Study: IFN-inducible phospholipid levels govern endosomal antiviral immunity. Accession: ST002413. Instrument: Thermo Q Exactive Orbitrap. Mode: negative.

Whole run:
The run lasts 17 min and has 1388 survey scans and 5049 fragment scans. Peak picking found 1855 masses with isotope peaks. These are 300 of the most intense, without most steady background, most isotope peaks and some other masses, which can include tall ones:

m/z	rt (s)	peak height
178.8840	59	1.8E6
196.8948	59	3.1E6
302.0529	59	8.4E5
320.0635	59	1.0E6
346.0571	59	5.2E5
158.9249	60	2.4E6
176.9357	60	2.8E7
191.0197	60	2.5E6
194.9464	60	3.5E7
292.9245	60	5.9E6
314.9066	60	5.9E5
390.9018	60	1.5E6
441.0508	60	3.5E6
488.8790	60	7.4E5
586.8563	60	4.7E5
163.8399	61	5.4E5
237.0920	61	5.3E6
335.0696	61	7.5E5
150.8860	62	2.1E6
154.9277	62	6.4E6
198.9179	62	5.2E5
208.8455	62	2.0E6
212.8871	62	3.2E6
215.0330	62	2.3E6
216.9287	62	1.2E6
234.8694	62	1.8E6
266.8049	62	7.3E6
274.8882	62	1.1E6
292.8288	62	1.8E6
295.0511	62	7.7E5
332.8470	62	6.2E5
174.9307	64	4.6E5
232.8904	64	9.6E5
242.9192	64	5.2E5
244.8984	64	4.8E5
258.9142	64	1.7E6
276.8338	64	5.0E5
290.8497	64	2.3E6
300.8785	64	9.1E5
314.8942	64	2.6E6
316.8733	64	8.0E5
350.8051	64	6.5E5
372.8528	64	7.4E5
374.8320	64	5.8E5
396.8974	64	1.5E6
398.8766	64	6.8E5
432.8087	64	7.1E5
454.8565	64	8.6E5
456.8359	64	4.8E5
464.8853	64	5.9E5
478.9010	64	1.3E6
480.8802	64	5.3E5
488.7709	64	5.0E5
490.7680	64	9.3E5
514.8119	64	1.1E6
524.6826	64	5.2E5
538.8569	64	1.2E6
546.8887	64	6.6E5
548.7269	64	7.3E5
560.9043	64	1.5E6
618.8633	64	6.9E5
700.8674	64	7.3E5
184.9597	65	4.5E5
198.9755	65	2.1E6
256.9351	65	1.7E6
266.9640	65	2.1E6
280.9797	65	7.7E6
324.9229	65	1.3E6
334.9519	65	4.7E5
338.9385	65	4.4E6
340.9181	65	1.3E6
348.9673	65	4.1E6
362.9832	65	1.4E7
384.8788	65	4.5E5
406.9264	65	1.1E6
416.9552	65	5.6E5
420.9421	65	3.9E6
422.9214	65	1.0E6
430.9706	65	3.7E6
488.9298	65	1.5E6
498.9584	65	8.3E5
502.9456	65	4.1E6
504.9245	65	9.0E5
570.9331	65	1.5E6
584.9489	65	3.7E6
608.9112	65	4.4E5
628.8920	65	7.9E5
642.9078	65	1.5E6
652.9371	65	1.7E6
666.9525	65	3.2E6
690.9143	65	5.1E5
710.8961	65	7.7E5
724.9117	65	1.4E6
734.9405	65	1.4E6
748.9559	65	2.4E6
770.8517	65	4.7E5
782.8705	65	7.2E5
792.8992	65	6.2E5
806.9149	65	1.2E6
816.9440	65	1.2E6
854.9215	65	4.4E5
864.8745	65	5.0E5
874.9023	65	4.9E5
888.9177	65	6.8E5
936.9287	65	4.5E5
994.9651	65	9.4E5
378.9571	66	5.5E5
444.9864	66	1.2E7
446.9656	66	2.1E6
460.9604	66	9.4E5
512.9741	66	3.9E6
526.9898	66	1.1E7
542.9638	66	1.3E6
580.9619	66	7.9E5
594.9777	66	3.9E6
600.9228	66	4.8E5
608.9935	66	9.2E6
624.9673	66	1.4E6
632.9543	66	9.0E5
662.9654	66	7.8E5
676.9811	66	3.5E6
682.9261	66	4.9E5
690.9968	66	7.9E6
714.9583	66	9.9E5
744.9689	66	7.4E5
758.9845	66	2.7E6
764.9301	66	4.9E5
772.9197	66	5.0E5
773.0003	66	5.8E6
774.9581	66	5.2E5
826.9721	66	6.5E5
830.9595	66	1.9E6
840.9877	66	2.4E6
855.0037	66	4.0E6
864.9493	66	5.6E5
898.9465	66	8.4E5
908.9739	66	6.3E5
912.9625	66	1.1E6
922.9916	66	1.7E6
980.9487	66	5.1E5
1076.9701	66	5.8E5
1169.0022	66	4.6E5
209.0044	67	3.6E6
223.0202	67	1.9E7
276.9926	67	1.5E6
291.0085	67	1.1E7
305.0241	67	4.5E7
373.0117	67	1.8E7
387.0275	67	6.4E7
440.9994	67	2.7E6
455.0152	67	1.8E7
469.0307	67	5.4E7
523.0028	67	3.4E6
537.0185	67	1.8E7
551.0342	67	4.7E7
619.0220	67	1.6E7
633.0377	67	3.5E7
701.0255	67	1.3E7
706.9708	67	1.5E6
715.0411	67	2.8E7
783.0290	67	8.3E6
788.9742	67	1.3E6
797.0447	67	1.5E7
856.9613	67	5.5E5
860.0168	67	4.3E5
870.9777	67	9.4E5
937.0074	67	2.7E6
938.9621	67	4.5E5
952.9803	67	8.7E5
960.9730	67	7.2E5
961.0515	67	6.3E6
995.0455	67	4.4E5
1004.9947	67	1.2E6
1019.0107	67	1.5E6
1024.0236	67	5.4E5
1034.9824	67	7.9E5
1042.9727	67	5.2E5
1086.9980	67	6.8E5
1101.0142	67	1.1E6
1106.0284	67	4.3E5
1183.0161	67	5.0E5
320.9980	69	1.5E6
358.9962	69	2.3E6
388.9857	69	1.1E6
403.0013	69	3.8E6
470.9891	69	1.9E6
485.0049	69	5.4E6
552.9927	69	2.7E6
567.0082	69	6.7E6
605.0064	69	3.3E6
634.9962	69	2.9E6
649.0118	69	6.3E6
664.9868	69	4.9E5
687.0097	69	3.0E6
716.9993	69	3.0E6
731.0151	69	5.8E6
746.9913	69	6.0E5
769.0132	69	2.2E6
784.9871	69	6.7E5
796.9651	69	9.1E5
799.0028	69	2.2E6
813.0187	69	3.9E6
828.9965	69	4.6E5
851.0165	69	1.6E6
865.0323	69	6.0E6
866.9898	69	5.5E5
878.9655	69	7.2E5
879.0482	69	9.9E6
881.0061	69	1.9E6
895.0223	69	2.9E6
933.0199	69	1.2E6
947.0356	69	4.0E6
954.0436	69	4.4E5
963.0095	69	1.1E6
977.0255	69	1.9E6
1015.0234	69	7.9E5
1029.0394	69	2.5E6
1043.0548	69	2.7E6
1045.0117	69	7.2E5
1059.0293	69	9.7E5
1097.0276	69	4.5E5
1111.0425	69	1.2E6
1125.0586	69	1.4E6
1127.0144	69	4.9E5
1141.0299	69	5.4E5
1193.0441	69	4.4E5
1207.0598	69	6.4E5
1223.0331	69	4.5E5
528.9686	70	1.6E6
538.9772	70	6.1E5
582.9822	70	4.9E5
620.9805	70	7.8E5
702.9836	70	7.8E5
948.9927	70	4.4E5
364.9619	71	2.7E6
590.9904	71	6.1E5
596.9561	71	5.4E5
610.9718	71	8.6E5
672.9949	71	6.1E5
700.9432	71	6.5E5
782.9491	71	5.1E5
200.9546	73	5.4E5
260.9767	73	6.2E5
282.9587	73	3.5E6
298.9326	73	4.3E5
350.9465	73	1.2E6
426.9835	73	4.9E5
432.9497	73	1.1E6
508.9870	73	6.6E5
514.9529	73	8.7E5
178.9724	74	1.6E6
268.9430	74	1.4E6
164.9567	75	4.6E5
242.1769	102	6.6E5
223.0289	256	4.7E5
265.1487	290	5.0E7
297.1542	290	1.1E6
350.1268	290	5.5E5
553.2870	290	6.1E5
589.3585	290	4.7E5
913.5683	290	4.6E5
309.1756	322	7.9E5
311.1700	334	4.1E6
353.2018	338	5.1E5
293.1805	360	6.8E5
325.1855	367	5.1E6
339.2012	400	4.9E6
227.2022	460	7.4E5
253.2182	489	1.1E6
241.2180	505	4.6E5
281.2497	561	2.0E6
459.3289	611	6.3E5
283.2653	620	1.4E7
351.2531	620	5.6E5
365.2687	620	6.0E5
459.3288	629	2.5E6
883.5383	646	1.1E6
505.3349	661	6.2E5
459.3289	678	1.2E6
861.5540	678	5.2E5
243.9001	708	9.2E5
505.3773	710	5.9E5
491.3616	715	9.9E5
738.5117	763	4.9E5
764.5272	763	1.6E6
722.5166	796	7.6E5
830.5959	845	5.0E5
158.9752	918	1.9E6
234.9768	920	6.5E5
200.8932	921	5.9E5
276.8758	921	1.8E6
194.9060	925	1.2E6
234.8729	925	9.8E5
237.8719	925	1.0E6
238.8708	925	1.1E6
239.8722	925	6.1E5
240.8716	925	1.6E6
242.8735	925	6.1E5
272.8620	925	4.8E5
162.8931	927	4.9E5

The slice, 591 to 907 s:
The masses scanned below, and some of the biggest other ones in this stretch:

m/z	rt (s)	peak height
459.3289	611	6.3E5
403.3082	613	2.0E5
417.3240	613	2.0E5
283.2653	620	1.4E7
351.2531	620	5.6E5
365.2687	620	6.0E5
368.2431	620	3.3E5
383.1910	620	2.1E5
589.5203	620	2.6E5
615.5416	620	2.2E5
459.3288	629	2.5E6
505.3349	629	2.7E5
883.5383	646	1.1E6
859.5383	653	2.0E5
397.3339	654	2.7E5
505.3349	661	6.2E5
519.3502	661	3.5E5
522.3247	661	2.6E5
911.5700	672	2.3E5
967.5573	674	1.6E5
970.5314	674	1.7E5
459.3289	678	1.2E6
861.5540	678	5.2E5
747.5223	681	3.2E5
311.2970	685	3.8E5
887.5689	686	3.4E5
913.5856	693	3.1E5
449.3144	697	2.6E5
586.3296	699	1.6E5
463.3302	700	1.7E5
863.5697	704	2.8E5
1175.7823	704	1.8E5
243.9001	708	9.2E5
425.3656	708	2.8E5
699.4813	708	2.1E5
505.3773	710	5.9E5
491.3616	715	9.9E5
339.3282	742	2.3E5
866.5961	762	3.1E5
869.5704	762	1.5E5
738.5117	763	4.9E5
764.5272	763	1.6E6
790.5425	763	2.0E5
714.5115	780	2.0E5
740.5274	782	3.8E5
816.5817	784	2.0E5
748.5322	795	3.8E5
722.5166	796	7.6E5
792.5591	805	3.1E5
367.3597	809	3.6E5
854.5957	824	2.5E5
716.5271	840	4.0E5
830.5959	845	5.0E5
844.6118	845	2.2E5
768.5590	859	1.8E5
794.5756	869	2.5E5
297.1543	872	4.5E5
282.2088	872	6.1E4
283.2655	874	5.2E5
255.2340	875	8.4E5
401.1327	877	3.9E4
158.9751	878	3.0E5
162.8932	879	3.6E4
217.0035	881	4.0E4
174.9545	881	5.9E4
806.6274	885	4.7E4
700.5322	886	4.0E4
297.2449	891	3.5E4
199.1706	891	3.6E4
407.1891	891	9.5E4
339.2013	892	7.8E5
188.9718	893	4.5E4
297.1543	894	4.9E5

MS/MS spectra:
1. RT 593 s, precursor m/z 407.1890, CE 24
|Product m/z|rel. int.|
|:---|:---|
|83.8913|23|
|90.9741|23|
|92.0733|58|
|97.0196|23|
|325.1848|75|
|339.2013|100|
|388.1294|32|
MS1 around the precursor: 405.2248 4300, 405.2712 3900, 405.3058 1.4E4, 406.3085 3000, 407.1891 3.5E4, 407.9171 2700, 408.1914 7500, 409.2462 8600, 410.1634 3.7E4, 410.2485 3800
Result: Best ion formula, uncertain: C20H32NaO5S-. This ion alone may not settle the call.

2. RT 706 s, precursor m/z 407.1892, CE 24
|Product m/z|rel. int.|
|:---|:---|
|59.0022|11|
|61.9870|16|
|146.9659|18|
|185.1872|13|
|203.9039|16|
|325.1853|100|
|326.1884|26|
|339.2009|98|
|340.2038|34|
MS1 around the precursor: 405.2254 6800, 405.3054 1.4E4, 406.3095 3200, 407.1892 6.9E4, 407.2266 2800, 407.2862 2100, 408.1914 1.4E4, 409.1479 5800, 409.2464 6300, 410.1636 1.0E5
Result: Best ion formula, uncertain: C20H32NaO5S-. This ion alone may not settle the call. (p = 0.68).
Peaks: 339.2009 C19H31O3S-; 325.1853 C18H29O3S-

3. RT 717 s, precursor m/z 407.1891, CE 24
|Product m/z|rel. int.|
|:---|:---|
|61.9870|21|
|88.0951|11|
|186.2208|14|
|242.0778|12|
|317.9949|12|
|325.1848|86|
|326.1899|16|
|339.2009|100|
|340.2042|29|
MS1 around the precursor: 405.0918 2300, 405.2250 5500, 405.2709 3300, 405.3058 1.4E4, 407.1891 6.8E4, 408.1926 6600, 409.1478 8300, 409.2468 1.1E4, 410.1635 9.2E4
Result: Best ion formula, uncertain: C20H32NaO5S-. This ion alone may not settle the call. (p = 0.70).
Peaks: 339.2009 C19H31O3S-; 325.1848 C18H29O3S-

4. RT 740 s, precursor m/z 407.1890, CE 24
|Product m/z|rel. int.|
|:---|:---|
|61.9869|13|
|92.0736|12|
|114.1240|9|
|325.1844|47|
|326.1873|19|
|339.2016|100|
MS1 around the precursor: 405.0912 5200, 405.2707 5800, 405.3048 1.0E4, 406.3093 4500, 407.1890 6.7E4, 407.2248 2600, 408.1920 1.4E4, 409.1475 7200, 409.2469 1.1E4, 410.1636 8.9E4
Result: Best ion formula, uncertain: C20H32NaO5S-. This ion alone may not settle the call.

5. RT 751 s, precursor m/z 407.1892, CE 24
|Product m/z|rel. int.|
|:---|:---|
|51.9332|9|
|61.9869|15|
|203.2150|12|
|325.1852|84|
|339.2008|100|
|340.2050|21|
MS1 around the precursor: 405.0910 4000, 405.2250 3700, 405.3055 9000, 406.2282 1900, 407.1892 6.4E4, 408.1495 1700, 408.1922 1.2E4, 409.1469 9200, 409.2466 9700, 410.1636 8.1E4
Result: Best ion formula, uncertain: C20H32NaO5S-. This ion alone may not settle the call. (p = 0.71).
Peaks: 339.2008 C19H31O3S-; 325.1852 C18H29O3S-

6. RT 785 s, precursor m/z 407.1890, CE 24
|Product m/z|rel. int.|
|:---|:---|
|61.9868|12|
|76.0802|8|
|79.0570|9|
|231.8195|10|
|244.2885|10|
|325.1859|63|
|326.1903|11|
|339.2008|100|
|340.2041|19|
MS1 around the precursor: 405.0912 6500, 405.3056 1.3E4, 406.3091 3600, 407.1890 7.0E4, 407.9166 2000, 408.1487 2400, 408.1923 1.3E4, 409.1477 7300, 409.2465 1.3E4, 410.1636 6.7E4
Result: Best ion formula, uncertain: C20H32NaO5S-. This ion alone may not settle the call.

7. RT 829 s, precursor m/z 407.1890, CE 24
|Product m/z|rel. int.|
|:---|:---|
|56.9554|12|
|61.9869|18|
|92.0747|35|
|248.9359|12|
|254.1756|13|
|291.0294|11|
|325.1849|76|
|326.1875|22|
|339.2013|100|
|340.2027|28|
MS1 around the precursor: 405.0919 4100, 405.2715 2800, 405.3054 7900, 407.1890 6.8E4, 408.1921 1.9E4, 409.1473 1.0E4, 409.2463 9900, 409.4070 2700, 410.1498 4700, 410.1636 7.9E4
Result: Best ion formula, uncertain: C20H32NaO5S-. This ion alone may not settle the call.

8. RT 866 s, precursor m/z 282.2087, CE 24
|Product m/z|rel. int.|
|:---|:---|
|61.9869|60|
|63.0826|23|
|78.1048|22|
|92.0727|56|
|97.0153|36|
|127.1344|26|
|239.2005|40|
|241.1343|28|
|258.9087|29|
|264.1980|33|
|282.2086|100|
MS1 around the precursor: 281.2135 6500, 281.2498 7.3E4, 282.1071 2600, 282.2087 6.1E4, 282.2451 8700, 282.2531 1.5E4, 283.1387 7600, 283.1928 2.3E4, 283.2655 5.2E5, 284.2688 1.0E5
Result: Best ion formula, uncertain: C16H28NO3-.

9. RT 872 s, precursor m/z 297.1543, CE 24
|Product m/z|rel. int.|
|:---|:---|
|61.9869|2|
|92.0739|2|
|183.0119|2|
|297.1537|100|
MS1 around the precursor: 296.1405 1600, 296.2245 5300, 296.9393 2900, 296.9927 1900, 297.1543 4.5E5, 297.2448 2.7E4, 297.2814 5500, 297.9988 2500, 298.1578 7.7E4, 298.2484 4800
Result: Composition C16H25O3S-; not identified further.

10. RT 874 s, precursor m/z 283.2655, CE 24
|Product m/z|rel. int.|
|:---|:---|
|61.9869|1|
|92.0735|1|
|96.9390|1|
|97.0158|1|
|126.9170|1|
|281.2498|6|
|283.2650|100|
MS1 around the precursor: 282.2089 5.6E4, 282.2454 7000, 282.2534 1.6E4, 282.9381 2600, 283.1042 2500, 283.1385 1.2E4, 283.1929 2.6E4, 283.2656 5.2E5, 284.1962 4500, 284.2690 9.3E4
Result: Composition C18H35O2-; not identified further. A better scan would help confirm this.

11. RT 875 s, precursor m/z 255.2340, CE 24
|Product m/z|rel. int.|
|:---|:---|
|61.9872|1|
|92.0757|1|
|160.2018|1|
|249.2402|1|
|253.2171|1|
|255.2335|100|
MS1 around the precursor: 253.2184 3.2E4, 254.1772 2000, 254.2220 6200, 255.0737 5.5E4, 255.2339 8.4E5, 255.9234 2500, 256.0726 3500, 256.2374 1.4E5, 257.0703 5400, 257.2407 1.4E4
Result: Best ion formula, uncertain: C16H31O2-. Possibly formed in the source.

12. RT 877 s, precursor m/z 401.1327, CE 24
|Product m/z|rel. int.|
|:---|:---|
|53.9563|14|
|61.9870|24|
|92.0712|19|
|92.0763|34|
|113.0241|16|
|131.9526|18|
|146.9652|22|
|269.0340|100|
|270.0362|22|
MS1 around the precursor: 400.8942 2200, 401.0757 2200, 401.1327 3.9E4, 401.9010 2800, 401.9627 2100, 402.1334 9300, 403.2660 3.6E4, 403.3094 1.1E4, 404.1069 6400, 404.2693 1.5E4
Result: Candidate ion formulas, none certain: C17H26N2O5PS- 0.68. Assuming C17H26N2O5PS-: assigned product ions: 269.0340 C10H10N2O5P-, 92.0712 C3H10NO2-. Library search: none.

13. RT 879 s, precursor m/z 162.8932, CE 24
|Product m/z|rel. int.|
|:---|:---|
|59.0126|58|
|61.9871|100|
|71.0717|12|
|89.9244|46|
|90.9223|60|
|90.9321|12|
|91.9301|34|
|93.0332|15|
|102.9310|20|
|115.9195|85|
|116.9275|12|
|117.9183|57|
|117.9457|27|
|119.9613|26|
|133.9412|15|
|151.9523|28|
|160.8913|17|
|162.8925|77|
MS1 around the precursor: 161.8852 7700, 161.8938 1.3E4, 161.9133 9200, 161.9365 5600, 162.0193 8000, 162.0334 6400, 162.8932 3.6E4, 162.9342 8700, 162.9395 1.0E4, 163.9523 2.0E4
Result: Likely inorganic or metal-containing ion. (p = 0.80)

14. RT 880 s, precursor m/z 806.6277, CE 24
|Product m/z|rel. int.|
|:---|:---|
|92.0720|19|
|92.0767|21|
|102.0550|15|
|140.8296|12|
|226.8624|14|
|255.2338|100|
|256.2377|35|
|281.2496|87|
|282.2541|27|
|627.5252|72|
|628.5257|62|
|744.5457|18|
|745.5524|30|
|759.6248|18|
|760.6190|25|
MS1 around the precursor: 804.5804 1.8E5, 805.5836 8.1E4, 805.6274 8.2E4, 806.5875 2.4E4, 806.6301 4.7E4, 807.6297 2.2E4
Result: Precursor loses CH2O2 to 760.6190. No formula scored well. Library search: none.

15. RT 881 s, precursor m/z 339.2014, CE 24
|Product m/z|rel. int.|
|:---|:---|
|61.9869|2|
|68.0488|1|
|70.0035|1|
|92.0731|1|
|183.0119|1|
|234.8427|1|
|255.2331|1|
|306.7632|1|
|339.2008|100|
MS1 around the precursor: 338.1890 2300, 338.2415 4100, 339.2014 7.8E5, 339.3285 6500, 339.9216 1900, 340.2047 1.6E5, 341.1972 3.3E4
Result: Best ion formula, uncertain: C19H31O3S-.

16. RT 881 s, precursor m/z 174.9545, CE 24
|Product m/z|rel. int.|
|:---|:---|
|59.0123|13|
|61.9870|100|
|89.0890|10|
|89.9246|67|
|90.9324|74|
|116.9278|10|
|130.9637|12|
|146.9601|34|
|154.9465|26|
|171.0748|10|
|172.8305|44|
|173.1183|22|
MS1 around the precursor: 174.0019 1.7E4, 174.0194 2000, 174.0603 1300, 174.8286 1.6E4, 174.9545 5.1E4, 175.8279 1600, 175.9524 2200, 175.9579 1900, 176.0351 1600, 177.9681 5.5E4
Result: Likely inorganic or metal-containing ion. (p = 0.80)

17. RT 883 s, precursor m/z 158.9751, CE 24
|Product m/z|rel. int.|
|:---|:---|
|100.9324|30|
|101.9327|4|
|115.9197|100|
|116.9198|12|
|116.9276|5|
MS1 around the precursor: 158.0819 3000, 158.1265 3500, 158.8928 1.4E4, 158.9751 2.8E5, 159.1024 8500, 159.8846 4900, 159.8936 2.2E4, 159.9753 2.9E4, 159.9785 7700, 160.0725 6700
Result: Likely inorganic or metal-containing ion. (p = 0.80)

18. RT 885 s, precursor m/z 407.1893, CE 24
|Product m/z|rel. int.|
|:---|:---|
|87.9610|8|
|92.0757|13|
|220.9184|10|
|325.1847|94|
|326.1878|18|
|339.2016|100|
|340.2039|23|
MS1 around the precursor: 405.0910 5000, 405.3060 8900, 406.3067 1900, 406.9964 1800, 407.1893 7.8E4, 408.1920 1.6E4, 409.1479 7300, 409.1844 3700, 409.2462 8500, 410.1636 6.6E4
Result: Best ion formula, uncertain: C20H32NaO5S-. This ion alone may not settle the call.

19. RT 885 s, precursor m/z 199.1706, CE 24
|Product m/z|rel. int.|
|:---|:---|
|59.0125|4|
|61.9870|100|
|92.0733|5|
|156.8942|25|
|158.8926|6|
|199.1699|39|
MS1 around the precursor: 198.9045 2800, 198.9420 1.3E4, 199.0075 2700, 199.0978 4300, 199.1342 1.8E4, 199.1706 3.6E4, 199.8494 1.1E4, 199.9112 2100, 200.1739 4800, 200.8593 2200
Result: Likely inorganic or metal-containing ion. (p = 0.80) The spectrum may be mixed.

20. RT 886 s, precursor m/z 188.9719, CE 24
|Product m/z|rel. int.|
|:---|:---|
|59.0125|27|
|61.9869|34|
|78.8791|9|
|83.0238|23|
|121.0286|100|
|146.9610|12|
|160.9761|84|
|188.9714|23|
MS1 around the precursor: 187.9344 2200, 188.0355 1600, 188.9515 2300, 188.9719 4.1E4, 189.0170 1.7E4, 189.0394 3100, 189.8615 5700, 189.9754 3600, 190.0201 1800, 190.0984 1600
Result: Precursor loses CO to 160.9761, C2H2O to 146.9610. No formula scored well. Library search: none.

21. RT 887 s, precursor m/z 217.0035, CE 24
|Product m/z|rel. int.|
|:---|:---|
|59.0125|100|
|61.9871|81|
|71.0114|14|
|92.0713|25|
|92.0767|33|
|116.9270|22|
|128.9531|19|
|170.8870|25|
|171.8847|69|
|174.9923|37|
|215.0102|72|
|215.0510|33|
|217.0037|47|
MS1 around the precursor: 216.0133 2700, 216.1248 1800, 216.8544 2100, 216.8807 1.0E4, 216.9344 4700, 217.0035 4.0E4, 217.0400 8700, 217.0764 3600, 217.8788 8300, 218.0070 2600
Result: Precursor loses C2H2O to 174.9923. No formula scored well. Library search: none.

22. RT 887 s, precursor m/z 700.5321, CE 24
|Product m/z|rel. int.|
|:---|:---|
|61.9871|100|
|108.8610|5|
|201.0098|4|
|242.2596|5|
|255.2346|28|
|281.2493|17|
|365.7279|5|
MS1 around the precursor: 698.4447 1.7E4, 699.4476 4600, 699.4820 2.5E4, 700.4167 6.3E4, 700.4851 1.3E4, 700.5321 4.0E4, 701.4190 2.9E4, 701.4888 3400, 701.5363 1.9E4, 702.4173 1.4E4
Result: Composition C39H75NO7P-; not identified further. A better scan would help confirm this. The spectrum may be mixed.

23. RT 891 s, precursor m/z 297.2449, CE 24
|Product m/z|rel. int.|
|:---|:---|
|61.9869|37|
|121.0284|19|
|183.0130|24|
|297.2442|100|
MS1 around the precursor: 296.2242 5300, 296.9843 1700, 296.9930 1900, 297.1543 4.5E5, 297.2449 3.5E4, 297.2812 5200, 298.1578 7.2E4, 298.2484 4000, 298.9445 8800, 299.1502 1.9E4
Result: Best ion formula, uncertain: C18H33O3-. The spectrum may be mixed.

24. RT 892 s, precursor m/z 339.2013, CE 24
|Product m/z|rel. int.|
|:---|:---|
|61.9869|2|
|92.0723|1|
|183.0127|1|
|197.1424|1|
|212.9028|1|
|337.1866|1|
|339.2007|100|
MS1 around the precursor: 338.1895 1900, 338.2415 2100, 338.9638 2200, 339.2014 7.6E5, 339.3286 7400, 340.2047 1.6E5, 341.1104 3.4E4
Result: Best ion formula, uncertain: C19H31O3S-. A better scan would help confirm this.

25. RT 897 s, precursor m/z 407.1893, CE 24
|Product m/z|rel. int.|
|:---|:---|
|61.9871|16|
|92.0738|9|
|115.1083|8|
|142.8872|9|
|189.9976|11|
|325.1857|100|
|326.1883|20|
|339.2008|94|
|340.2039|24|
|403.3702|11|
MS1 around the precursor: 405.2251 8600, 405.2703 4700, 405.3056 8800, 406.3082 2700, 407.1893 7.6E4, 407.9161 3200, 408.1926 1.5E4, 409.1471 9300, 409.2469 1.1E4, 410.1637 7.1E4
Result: Best ion formula, uncertain: C20H32NaO5S-. This ion alone may not settle the call.

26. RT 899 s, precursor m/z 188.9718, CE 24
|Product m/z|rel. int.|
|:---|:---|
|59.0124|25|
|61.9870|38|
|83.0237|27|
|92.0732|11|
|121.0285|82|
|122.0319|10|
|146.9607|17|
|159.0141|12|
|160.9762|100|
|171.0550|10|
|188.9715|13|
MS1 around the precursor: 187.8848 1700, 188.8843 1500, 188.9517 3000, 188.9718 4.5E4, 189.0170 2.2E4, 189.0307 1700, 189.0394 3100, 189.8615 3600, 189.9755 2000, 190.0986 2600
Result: Precursor loses CO to 160.9762, C2H2O to 146.9607. No formula scored well. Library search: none.

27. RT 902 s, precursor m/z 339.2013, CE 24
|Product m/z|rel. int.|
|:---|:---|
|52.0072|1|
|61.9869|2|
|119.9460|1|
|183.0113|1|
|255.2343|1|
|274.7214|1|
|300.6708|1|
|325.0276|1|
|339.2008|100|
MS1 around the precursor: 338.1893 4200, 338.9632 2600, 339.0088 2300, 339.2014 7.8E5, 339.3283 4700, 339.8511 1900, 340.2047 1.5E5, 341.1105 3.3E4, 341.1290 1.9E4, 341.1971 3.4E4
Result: Best ion formula, uncertain: C19H31O3S-. A better scan would help confirm this.

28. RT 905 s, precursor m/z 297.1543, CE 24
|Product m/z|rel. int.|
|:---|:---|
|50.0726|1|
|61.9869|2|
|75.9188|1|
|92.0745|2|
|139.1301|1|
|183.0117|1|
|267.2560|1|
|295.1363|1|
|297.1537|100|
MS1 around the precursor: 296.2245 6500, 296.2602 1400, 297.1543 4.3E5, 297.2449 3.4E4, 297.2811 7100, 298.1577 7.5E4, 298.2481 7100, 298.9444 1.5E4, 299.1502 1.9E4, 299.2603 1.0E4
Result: Composition C16H25O3S-; not identified further. A better scan would help confirm this.

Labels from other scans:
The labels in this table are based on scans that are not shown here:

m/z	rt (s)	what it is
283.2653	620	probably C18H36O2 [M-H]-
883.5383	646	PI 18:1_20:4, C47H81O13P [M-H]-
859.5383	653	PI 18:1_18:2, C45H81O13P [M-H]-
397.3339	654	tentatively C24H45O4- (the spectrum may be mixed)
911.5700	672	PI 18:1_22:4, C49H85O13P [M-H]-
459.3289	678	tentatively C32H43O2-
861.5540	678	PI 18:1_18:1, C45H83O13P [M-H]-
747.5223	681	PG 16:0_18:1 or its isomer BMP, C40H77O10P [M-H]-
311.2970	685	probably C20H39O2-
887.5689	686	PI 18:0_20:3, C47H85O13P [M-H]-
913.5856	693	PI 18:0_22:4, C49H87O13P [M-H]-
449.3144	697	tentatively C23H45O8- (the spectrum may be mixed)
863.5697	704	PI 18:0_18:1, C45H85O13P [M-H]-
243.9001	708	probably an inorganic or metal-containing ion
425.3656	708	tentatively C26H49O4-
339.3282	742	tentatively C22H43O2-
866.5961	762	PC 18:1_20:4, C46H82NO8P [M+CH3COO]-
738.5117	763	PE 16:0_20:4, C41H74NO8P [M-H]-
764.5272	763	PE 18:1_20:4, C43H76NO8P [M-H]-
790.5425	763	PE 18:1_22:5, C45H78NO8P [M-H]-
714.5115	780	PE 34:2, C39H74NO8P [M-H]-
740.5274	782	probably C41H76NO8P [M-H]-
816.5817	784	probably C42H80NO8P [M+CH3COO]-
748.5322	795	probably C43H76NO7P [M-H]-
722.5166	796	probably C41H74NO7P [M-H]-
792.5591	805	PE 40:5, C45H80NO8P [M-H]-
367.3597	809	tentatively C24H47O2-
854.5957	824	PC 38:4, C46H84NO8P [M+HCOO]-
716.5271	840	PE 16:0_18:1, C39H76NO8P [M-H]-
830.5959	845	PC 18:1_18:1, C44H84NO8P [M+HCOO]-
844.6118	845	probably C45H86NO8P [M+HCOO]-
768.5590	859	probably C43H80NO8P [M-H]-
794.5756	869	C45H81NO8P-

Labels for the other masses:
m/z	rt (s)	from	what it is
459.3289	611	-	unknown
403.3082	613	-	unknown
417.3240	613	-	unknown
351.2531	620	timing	probably [M-H+HCOONa]- of the molecule that gives 283.2653 (C18H36O2)
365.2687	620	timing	probably [M-H+CH3COONa]- of the molecule that gives 283.2653 (C18H36O2)
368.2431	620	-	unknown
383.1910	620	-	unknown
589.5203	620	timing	probably [2M+Na-2H]- of the molecule that gives 283.2653 (C18H36O2)
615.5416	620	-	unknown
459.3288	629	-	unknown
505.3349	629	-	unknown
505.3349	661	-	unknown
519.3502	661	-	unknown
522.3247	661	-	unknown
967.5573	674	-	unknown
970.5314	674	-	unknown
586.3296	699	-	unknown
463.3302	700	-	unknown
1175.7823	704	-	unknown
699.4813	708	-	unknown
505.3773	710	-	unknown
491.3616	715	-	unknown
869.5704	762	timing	probably [M+NO3]- of the molecule that gives 866.5961 (PC 18:1_20:4)
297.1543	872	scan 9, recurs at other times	probably C16H25O3S- (perhaps background, or a peak's tail)
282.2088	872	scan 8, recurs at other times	tentatively C16H28NO3- (perhaps background, or a peak's tail)
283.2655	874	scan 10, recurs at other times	probably C18H35O2- (perhaps background, or a peak's tail)
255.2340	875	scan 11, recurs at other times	tentatively C16H31O2- (perhaps background, or a peak's tail)
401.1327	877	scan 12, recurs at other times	unknown (perhaps background, or a peak's tail)
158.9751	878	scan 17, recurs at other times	probably an inorganic or metal-containing ion (perhaps background, or a peak's tail)
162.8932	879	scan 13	probably an inorganic or metal-containing ion
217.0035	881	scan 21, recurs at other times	unknown (perhaps background, or a peak's tail)
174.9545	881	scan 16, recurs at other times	probably an inorganic or metal-containing ion (perhaps background, or a peak's tail)
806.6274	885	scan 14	unknown
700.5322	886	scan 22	probably C39H75NO7P- (the spectrum may be mixed)
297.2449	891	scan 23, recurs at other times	tentatively C18H33O3- (the spectrum may be mixed) (perhaps background, or a peak's tail)
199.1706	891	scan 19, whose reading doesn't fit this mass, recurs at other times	unknown (perhaps background, or a peak's tail)
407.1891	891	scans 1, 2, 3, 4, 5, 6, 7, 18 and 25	tentatively C20H32NaO5S-
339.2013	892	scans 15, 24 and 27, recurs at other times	tentatively C19H31O3S- (perhaps background, or a peak's tail)
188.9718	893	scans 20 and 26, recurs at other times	unknown (perhaps background, or a peak's tail)
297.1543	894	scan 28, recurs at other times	probably C16H25O3S- (perhaps background, or a peak's tail)

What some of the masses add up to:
- At 620 s, 4 masses probably come from one molecule, C18H36O2: 283.2653 [M-H]-, 351.2531 [M-H+HCOONa]-, 365.2687 [M-H+CH3COONa]- and 589.5203 [2M+Na-2H]-.
- At 762 s, 2 masses probably come from one molecule, PC 18:1_20:4 (C46H82NO8P): 866.5961 [M+CH3COO]- and 869.5704 [M+NO3]-.